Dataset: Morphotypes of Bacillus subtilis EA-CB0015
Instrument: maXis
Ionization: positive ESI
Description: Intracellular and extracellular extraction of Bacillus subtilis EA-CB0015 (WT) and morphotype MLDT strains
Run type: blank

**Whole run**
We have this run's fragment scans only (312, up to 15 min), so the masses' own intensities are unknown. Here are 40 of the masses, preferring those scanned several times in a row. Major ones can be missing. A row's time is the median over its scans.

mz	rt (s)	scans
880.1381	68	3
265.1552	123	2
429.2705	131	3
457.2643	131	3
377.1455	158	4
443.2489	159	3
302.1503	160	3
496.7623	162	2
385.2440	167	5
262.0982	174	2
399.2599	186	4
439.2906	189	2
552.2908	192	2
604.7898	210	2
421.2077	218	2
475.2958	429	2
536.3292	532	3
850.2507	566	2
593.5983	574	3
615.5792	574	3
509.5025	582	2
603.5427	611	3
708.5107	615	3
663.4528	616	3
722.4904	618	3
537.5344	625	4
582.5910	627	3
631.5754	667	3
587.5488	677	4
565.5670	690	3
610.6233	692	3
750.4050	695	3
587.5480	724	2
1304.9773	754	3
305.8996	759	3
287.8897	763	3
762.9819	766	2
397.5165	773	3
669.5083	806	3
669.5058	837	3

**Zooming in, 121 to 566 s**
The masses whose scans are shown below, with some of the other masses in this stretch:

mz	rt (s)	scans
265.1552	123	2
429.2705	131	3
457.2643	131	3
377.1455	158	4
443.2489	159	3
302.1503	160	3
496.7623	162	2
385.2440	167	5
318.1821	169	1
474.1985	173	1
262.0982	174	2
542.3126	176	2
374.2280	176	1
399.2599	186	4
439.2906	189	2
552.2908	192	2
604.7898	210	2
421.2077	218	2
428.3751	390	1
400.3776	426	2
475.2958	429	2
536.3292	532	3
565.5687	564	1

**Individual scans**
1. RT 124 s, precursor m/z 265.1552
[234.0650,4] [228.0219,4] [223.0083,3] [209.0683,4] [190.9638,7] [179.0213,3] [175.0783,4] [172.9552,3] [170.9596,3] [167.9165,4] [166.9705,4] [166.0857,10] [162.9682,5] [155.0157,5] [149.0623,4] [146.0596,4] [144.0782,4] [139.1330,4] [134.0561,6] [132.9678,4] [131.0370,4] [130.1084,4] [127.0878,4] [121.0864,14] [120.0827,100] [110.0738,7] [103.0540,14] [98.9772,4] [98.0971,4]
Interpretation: Ion C14H21N2O3+, likely [M+H]+ of C14H20N2O3; structure open. Some main peaks are unassigned, so the spectrum may be mixed.

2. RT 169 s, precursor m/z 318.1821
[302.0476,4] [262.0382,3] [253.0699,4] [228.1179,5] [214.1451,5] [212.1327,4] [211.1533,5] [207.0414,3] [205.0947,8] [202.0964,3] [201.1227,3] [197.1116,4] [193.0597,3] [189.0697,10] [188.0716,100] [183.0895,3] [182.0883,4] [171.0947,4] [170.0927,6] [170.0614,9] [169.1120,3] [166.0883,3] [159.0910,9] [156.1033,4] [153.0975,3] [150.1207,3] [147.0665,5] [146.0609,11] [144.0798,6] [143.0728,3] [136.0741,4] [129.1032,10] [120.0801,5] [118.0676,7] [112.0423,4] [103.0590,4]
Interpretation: Ion formula probably C17H24N3O3+. Class: Carboxylic acids and derivatives.
Annotated peaks: 120.0801 C8H10N+; 129.1032 C6H13N2O+; 144.0798 C10H10N+; 146.0609 C9H8NO+; 159.0910 C10H11N2+; 170.0614 C11H8NO+; 170.0927 C7H12N3O2+; 188.0716 C11H10NO2+; 189.0697 C15H9+; 214.1451 C11H20NO3+

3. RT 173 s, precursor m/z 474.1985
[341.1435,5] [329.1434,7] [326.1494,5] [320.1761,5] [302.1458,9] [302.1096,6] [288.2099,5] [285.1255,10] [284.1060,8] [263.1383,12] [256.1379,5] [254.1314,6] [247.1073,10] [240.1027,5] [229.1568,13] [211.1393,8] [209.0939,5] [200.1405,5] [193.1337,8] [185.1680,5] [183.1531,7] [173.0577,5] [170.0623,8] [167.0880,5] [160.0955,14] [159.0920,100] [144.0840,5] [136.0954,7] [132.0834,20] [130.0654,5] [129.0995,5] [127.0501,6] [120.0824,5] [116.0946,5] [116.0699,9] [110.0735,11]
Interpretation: Low-mass fragments fit 130.0654 C9H8N+, 116.0699 C5H10NO2+.

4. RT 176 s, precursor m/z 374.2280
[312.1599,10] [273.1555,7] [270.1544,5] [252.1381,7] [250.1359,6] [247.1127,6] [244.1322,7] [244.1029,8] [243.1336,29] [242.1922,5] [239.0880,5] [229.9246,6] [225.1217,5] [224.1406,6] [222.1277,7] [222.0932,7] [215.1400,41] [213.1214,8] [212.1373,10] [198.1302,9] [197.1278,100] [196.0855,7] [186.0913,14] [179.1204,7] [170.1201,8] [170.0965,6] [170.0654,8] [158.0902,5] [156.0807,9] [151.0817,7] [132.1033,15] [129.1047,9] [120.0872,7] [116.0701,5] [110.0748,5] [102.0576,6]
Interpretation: Ion formula probably C17H32N3O6+.
Annotated peaks: 116.0701 C5H10NO2+; 132.1033 C6H14NO2+; 156.0807 C11H10N+; 170.0654 C4H12NO6+; 170.0965 C12H12N+; 186.0913 C12H12NO+; 197.1278 C10H17N2O2+; 215.1400 C10H19N2O3+; 224.1406 C11H18N3O2+; 243.1336 C11H19N2O4+; 244.1322 C15H18NO2+
Structure candidates for C17H31N3O6 [M+H]+, most likely first: 7% Leu-Glu-Leu, CC(C)CC(N)C(=O)NC(CCC(=O)O)C(=O)NC(CC(C)C)C(=O)O; 6% Glu-Ile-Leu, CCC(C)C(NC(=O)C(N)CCC(=O)O)C(=O)NC(CC(C)C)C(=O)O; 4% Glu-Leu-Ile, CCC(C)C(NC(=O)C(CC(C)C)NC(=O)C(N)CCC(=O)O)C(=O)O; 4% CCC(C)C(CC(=O)C(N)C(N)C(=O)NC(C(=O)O)C(C)CC)C(=O)O; 79% not listed

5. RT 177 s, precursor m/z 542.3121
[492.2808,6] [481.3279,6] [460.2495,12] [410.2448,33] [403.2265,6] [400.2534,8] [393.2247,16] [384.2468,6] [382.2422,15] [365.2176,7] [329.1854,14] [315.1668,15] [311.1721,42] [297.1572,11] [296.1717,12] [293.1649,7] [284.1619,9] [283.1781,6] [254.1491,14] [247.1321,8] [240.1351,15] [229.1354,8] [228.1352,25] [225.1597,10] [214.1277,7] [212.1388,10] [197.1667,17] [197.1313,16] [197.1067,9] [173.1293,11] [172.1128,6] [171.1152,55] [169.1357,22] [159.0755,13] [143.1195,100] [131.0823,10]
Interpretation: Low-mass fragments fit 172.1128 C12H14N+, 143.1195 C7H15N2O+.

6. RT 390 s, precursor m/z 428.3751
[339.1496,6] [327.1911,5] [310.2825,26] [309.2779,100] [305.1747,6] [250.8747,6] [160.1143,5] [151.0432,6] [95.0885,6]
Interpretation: Formula candidates: C25H50NO4+, score 0.23.

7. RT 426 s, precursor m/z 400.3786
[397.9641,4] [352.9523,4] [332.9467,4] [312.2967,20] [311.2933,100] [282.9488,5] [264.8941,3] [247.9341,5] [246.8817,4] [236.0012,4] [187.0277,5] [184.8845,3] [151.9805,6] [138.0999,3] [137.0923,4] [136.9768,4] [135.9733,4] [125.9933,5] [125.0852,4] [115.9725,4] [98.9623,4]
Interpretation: Ion formula probably C24H50NO3+.
Annotated peaks: 311.2933 C20H39O2+ (loss of C4H11NO)

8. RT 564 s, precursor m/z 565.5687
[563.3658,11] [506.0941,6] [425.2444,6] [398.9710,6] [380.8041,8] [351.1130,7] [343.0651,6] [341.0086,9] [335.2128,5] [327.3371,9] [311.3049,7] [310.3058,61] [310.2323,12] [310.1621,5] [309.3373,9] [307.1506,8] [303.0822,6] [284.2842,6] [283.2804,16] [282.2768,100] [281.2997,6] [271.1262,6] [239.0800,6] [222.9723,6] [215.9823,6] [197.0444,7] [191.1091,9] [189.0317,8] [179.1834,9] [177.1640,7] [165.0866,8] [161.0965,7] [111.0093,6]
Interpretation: Ion formula C36H73N2O2+; adduct and structure open. This scan alone may not settle the call. Some main peaks are unassigned, so the spectrum may be mixed.

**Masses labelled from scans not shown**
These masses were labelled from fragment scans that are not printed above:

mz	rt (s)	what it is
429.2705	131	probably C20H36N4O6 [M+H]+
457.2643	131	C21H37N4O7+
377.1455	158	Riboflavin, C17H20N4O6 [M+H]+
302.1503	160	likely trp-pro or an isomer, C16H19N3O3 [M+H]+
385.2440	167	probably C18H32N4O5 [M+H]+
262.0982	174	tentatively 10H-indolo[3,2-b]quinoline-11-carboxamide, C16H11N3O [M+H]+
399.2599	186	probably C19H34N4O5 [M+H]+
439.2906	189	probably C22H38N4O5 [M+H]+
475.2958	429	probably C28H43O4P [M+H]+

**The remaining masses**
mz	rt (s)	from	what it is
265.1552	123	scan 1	probably C14H20N2O3 [M+H]+ (the spectrum may be mixed)
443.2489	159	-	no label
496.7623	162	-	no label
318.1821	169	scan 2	tentatively C17H24N3O3+
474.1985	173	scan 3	no label
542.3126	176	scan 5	no label
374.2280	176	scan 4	tentatively C17H32N3O6+
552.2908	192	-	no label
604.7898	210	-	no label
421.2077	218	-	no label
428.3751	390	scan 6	no label
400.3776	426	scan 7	tentatively C24H50NO3+
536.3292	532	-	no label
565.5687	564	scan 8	probably C36H73N2O2+ (the spectrum may be mixed)